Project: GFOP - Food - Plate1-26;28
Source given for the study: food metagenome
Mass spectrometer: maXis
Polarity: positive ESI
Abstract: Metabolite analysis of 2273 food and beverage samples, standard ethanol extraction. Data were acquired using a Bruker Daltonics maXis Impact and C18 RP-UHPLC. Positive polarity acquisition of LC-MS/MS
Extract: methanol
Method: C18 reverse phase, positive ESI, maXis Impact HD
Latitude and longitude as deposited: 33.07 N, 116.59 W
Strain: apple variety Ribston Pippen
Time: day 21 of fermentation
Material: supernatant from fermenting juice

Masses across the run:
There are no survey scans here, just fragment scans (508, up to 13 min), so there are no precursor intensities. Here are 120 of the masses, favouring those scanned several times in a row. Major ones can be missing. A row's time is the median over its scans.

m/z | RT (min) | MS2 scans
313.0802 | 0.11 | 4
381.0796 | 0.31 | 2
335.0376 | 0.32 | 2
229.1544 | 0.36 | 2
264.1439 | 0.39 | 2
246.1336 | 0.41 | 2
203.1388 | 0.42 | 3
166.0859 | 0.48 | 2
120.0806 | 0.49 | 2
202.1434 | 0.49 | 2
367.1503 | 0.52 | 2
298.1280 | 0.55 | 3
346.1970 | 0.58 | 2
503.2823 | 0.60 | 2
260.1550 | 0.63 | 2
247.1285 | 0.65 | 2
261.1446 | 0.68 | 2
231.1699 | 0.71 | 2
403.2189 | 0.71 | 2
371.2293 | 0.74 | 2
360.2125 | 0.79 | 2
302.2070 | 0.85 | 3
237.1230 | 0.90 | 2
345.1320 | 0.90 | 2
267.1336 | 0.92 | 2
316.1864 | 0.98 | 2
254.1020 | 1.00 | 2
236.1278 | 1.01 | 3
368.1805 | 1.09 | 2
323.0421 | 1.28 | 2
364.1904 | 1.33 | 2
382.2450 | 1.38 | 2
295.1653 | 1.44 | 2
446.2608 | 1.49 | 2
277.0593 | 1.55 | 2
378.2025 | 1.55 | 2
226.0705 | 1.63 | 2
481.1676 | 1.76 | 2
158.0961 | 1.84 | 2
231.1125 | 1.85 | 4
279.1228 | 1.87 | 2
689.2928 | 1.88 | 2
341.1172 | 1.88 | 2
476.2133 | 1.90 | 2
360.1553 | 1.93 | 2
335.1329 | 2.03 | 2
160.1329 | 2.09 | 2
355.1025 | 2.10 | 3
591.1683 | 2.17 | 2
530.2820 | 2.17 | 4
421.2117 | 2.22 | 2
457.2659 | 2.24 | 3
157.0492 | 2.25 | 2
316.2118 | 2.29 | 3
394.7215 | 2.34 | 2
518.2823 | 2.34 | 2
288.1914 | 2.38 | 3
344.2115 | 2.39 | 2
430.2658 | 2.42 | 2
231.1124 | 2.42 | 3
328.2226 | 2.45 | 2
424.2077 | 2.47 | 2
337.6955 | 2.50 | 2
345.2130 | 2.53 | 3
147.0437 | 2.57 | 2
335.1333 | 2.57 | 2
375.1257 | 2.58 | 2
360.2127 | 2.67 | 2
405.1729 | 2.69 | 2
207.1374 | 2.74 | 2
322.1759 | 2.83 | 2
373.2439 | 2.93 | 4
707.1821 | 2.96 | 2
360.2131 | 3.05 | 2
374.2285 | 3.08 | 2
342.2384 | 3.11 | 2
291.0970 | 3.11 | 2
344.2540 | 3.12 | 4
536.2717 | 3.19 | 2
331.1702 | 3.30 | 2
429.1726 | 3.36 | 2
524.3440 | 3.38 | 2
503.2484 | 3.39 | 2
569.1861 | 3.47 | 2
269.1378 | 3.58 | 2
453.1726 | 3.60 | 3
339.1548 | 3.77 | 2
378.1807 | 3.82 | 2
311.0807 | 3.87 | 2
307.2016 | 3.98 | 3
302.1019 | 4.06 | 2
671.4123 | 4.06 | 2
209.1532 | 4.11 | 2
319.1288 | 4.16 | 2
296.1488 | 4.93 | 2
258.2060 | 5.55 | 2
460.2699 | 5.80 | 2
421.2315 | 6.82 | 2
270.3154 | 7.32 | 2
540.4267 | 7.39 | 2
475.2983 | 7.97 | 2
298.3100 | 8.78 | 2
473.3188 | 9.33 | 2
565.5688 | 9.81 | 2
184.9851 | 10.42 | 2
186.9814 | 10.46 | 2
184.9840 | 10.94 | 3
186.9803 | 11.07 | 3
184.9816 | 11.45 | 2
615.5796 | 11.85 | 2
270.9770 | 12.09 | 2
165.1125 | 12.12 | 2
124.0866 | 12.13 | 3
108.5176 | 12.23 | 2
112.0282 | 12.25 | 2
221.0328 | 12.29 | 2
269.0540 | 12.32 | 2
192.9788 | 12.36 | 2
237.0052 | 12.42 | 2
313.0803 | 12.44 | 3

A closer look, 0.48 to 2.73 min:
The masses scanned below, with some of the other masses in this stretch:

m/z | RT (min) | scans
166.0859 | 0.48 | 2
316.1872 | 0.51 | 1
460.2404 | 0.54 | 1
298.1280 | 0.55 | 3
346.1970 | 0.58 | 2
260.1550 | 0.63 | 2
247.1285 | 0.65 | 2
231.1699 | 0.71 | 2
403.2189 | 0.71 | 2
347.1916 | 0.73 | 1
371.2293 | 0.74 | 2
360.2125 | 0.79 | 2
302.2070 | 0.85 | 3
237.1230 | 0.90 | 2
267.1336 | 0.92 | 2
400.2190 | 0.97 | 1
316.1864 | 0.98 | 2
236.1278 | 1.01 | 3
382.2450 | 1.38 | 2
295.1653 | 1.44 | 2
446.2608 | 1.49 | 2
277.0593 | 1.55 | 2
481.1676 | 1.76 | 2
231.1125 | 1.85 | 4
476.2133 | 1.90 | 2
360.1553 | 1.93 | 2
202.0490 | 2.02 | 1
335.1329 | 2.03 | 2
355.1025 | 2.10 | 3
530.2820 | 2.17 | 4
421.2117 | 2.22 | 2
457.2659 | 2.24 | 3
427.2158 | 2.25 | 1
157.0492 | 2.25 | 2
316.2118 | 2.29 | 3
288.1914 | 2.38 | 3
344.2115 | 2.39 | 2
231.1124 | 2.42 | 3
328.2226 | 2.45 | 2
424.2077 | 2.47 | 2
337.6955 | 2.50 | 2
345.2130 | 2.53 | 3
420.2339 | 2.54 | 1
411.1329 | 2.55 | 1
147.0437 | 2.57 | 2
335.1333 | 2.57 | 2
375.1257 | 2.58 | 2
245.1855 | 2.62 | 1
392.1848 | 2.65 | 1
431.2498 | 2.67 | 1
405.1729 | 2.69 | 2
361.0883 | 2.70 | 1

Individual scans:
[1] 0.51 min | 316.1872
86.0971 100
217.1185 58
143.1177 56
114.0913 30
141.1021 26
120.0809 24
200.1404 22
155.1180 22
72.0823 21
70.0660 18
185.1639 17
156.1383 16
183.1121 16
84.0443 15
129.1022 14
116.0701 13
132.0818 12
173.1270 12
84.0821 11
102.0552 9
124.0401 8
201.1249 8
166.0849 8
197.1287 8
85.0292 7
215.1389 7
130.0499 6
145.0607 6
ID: By mass alone: 156.1383 C9H18NO+, 155.1180 C8H15N2O+, 145.0607 C5H9N2O3+, 143.1177 C7H15N2O+, 141.1021 C7H13N2O+, 130.0499 C5H8NO3+, 129.1022 C6H13N2O+, 120.0809 C8H10N+, 116.0701 C5H10NO2+, 114.0913 C6H12NO+, 102.0552 C4H8NO2+, 84.0443 C4H6NO+.

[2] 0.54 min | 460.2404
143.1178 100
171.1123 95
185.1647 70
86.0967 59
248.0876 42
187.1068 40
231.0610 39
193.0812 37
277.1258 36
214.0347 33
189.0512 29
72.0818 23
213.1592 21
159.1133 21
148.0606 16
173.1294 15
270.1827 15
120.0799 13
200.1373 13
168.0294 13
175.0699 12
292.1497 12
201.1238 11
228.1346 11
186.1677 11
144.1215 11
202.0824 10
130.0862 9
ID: Best ion formula, uncertain: C19H34N5O8+.
Peaks:
m/z 292.1497 C11H22N3O6+
m/z 248.0876 C8H14N3O6+
m/z 231.0610 C8H11N2O6+
m/z 228.1346 C10H18N3O3+
m/z 213.1592 C11H21N2O2+
m/z 202.0824 C7H12N3O4+
m/z 201.1238 C9H17N2O3+
m/z 193.0812 C6H13N2O5+
m/z 189.0512 C6H9N2O5+
m/z 187.1068 C8H15N2O3+
m/z 185.1647 C10H21N2O+
m/z 171.1123 C8H15N2O2+
m/z 159.1133 C7H15N2O2+
m/z 148.0606 C5H10NO4+
m/z 143.1178 C7H15N2O+
m/z 130.0862 C6H12NO2+
m/z 120.0799 C8H10N+
m/z 86.0967 C5H12N+

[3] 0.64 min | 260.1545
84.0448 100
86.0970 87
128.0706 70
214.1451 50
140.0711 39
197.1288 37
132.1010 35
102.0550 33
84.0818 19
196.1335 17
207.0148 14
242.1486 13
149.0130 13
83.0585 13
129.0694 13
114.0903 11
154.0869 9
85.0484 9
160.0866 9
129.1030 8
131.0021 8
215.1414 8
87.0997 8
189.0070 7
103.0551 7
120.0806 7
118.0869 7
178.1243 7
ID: By mass alone: 84.0448 C4H6NO+.

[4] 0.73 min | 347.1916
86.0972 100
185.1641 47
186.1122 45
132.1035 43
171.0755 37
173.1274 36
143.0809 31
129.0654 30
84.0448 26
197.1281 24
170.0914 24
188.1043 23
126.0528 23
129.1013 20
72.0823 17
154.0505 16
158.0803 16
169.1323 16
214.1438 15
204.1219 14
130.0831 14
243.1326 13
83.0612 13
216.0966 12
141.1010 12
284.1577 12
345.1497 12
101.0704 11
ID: By mass alone: 171.0755 C7H11N2O3+, 143.0809 C6H11N2O2+, 129.0654 C5H9N2O2+, 101.0704 C4H9N2O+, 84.0448 C4H6NO+.

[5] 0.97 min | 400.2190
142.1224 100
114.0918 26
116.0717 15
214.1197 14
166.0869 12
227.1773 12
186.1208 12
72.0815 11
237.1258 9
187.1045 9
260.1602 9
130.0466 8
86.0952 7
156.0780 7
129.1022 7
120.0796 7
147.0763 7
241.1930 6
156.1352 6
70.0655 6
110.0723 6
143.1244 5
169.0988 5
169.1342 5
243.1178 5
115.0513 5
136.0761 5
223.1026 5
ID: By mass alone: 147.0763 C5H11N2O3+, 142.1224 C8H16NO+, 136.0761 C8H10NO+, 129.1022 C6H13N2O+, 114.0918 C6H12NO+, 70.0655 C4H8N+.

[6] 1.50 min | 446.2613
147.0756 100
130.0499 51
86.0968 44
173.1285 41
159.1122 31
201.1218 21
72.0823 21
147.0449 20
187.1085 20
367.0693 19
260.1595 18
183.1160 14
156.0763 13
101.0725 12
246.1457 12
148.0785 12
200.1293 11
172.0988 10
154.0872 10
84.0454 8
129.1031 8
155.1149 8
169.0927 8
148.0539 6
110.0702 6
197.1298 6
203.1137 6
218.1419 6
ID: By mass alone: 173.1285 C8H17N2O2+, 156.0763 C6H10N3O2+, 147.0756 C5H11N2O3+, 130.0499 C5H8NO3+, 86.0968 C5H12N+.

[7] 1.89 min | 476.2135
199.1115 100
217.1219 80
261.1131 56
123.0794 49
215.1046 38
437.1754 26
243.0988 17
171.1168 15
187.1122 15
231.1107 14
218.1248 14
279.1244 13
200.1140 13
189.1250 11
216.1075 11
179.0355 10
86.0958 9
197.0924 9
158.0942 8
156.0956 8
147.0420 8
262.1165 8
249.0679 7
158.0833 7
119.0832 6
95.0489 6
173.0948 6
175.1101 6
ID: By mass alone: 171.1168 C13H15+, 95.0489 C6H7O+, 86.0958 C5H12N+.

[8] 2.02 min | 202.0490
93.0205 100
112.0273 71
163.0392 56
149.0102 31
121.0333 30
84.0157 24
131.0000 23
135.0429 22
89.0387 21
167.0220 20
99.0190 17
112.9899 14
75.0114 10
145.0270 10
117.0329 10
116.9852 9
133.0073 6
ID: By mass alone: 89.0387 C7H5+.

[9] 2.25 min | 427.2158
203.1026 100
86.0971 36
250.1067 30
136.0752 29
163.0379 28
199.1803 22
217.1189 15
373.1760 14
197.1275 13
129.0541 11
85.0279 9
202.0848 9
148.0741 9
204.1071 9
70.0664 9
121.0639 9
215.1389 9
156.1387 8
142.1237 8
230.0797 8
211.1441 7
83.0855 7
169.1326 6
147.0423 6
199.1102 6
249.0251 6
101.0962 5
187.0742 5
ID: By mass alone: 156.1387 C9H18NO+, 101.0962 C6H13O+, 85.0279 C4H5O2+, 83.0855 C6H11+.

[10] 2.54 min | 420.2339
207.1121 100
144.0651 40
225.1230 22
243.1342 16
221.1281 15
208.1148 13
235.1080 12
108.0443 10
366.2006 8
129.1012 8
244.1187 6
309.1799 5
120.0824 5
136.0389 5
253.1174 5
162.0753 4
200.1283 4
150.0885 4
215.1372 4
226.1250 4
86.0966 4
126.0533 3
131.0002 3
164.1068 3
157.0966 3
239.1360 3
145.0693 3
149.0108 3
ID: By mass alone: 144.0651 C6H10NO3+, 108.0443 C6H6NO+.

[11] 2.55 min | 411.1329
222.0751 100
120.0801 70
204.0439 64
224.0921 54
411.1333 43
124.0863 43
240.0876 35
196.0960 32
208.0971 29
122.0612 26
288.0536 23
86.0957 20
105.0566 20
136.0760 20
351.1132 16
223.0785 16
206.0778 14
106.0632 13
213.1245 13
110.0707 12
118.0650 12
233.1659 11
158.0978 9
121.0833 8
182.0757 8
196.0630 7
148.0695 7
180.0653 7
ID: Ion C17H23N4O6S+, likely [M+H]+ of C17H22N4O6S; structure open.
Structure candidates for C17H22N4O6S [M+H]+, most likely first:
Cc1cc(C)nc(NS(=O)(=O)c2ccc(NCC(=O)C(O)C(O)CO)cc2)n1 (in silico) (11%)
not listed (89%)
Peaks:
m/z 411.1333 C17H23N4O6S+ (precursor)
m/z 288.0536 C11H14NO6S+
m/z 224.0921 C11H14NO4+
m/z 222.0751 C11H12NO4+
m/z 208.0971 C11H14NO3+
m/z 196.0960 C10H14NO3+
m/z 196.0630 C6H14NO4S+
m/z 180.0653 C9H10NO3+
m/z 136.0760 C8H10NO+
m/z 124.0863 C6H10N3+
m/z 120.0801 C8H10N+
m/z 118.0650 C8H8N+
m/z 110.0707 C5H8N3+
m/z 105.0566 C7H7N+•
m/z 86.0957 C5H12N+

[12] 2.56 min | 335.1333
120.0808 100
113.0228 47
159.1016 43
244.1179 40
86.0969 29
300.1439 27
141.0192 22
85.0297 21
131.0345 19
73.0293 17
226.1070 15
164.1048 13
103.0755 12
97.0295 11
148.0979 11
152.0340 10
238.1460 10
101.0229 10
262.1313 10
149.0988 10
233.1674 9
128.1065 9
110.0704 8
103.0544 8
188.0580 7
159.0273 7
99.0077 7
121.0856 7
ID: Mass differences fit C6H8O6 to 159.1016. By mass alone: 159.1016 C8H15O3+, 120.0808 C8H10N+, 113.0228 C5H5O3+, 103.0755 C5H11O2+, 103.0544 C8H7+, 101.0229 C4H5O3+, 99.0077 C4H3O3+, 86.0969 C5H12N+.

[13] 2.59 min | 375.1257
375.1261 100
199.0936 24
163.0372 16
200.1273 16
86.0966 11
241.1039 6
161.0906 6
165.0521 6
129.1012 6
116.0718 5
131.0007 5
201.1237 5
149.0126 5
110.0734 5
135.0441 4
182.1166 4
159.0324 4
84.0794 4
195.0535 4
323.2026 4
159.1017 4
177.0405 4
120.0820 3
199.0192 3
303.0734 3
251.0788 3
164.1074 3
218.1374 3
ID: Mass differences fit C6H8O6 to 199.0936. By mass alone: 164.1074 C10H14NO+, 159.1017 C8H15O3+, 86.0966 C5H12N+.

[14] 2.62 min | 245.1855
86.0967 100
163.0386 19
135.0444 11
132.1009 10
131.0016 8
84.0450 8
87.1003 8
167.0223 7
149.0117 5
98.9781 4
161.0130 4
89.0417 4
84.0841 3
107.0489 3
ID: Best ion formula, uncertain: C12H25N2O3+. This spectrum alone may not be enough to confirm it.
Structure candidates for C12H24N2O3 [M+H]+, most likely first:
Leucylleucine, CC(C)CC(N)C(=O)NC(CC(C)C)C(=O)O (21%)
H-Leu-Ile-OH, CCC(C)C(NC(=O)C(N)CC(C)C)C(=O)O (3%)
not listed (76%)
Peaks:
m/z 132.1009 C6H14NO2+
m/z 86.0967 C5H12N+
m/z 84.0450 C4H6NO+

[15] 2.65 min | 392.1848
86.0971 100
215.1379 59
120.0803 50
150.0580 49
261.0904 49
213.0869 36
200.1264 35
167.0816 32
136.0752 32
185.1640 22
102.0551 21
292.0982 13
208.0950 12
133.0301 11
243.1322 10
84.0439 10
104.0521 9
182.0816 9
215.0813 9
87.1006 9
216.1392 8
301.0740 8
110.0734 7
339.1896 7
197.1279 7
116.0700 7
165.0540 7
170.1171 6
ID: Tentatively Ile-Met-Glu, CCC(C)C(N)C(=O)NC(CCSC)C(=O)NC(CCC(=O)O)C(=O)O or a related isomer (C16H29N3O6S, [M+H]+). Class: Polypeptides.
Peaks:
m/z 261.0904 C10H17N2O4S+
m/z 215.1379 C10H19N2O3+
m/z 215.0813 C12H11N2O2+
m/z 213.0869 C9H13N2O4+
m/z 197.1279 C10H17N2O2+
m/z 185.1640 C10H21N2O+
m/z 182.0816 C9H12NO3+
m/z 170.1171 C9H16NO2+
m/z 167.0816 C8H11N2O2+
m/z 165.0540 C9H9O3+
m/z 150.0580 C5H12NO2S+
m/z 136.0752 C8H10NO+
m/z 120.0803 C8H10N+
m/z 116.0700 C5H10NO2+
m/z 104.0521 C4H10NS+
m/z 102.0551 C4H8NO2+
m/z 86.0971 C5H12N+
m/z 84.0439 C4H6NO+

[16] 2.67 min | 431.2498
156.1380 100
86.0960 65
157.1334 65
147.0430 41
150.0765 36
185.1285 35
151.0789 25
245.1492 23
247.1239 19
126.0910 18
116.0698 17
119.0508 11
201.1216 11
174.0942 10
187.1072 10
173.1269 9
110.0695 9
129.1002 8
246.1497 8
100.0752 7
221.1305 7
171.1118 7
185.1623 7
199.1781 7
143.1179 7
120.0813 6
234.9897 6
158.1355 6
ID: By mass alone: 157.1334 C8H17N2O+, 156.1380 C9H18NO+, 143.1179 C7H15N2O+, 126.0910 C7H12NO+, 116.0698 C5H10NO2+, 86.0960 C5H12N+.

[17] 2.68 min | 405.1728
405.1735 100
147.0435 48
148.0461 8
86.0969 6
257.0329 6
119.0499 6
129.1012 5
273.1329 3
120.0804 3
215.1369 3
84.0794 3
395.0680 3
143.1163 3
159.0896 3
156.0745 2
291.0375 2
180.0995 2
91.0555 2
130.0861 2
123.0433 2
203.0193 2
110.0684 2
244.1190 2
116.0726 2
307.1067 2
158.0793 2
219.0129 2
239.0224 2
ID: By mass alone: 120.0804 C8H10N+, 86.0969 C5H12N+.

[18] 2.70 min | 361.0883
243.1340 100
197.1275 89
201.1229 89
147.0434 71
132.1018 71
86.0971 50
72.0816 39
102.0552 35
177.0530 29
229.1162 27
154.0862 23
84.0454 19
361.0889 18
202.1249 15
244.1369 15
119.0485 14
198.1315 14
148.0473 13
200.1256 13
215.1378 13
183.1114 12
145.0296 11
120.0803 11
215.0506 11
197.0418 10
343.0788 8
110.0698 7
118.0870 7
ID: By mass alone: 154.0862 C8H12NO2+, 132.1018 C6H14NO2+, 120.0803 C8H10N+, 102.0552 C4H8NO2+. Formula candidates: C14H21N2O5S2+ 0.23.

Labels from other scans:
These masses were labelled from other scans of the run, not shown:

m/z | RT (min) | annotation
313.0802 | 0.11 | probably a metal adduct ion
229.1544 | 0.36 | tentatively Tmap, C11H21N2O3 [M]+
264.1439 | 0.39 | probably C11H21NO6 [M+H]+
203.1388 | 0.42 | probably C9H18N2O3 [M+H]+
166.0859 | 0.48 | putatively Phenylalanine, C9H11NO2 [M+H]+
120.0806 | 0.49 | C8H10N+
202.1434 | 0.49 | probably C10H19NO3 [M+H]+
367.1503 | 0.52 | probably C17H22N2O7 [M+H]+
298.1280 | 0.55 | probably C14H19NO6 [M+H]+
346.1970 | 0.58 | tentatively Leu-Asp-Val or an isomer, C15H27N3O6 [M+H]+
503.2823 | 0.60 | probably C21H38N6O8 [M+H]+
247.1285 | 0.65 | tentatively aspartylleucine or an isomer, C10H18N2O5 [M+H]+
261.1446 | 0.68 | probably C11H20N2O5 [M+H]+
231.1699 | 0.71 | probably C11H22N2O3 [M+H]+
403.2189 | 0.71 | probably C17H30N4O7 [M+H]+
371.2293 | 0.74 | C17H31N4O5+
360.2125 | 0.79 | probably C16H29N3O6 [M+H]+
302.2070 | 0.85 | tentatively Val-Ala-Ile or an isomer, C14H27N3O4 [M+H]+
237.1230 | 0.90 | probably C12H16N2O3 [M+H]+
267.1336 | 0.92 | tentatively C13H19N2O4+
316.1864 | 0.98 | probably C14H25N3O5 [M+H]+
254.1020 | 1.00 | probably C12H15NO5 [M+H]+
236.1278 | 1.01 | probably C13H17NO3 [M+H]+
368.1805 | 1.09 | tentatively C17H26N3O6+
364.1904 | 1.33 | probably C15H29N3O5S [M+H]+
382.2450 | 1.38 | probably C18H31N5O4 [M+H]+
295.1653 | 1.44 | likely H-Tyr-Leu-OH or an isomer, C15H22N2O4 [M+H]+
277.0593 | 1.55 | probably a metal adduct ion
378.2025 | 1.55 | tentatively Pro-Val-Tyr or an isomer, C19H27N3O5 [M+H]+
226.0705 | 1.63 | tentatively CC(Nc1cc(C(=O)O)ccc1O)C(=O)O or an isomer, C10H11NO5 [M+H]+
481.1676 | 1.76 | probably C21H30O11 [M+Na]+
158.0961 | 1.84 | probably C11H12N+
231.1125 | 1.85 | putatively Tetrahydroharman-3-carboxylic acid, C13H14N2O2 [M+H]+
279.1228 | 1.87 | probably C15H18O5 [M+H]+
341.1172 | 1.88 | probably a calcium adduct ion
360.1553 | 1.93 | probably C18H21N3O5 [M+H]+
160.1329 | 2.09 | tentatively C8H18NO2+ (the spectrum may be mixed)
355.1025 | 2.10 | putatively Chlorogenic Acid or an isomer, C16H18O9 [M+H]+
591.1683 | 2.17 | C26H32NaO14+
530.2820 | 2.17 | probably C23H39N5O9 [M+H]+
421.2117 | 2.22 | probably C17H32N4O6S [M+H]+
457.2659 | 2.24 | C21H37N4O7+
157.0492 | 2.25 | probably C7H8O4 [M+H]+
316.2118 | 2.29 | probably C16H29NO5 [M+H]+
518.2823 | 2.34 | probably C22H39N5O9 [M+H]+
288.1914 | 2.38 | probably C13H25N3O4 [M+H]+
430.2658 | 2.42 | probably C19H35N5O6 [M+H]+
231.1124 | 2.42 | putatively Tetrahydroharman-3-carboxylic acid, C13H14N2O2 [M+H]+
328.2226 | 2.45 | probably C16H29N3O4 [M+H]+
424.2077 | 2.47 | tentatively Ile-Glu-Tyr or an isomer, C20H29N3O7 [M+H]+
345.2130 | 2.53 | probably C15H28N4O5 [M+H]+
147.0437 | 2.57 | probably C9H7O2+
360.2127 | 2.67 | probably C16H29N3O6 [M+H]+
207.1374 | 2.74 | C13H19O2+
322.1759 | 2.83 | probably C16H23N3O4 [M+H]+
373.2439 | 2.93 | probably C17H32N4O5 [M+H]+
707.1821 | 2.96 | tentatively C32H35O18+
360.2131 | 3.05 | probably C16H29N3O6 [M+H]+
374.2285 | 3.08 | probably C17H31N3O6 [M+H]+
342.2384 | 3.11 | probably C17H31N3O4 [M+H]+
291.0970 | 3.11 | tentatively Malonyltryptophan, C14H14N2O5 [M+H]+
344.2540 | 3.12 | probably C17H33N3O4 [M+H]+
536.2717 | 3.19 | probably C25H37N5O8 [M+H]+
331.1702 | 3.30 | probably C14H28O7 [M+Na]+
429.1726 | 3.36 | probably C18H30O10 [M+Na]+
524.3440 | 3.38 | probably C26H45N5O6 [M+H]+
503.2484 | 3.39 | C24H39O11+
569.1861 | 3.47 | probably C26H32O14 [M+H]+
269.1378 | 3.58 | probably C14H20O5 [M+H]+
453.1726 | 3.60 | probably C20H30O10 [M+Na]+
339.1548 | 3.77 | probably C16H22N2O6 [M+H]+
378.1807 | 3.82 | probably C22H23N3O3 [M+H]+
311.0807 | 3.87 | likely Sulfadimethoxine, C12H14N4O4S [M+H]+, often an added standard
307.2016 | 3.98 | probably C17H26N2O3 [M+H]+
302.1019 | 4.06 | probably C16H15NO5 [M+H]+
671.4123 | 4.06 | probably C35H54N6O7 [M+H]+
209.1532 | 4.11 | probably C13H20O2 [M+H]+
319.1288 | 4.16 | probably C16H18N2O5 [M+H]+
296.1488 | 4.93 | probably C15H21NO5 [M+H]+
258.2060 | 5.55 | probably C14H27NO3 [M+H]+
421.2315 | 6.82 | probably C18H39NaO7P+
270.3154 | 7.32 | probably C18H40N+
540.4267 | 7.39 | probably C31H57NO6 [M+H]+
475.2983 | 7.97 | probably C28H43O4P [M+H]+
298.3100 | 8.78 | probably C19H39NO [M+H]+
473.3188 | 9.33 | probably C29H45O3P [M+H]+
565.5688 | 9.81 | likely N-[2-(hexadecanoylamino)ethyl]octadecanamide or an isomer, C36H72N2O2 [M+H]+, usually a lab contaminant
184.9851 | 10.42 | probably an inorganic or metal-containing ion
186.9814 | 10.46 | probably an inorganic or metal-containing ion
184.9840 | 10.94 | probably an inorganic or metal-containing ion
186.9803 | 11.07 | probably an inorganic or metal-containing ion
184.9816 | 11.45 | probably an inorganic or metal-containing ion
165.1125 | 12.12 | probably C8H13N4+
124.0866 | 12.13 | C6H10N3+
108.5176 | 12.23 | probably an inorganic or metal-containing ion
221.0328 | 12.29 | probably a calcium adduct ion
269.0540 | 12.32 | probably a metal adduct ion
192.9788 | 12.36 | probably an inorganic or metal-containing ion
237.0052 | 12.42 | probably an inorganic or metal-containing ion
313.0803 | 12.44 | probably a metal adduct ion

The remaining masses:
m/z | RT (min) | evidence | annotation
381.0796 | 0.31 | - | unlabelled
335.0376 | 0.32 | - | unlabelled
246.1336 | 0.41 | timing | probably [M+H-H2O]+ of the molecule that gives 264.1439 (C11H21NO6)
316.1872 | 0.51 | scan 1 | unlabelled
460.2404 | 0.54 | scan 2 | tentatively C19H34N5O8+
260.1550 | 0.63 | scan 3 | unlabelled
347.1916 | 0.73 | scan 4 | unlabelled
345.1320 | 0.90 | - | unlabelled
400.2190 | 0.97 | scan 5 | unlabelled
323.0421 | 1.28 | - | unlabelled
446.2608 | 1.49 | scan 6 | unlabelled
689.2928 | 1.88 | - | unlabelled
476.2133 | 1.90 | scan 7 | unlabelled
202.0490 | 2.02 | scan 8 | unlabelled
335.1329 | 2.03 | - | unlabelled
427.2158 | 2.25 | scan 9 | unlabelled
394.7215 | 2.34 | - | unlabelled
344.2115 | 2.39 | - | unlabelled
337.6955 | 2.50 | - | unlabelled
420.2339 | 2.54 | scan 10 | unlabelled
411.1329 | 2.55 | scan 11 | probably C17H22N4O6S [M+H]+
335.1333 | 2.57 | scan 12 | unlabelled
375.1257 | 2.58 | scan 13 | unlabelled
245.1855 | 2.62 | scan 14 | tentatively C12H25N2O3+
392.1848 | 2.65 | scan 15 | tentatively Ile-Met-Glu or an isomer, C16H29N3O6S [M+H]+
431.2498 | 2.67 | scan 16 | unlabelled
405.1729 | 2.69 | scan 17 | unlabelled
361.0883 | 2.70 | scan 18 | unlabelled
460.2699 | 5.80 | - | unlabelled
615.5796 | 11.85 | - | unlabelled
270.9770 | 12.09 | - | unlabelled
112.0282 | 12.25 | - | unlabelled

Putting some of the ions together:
- At 0.39 min, 2 masses probably come from one molecule, C11H21NO6: 264.1439 [M+H]+ and 246.1336 [M+H-H2O]+.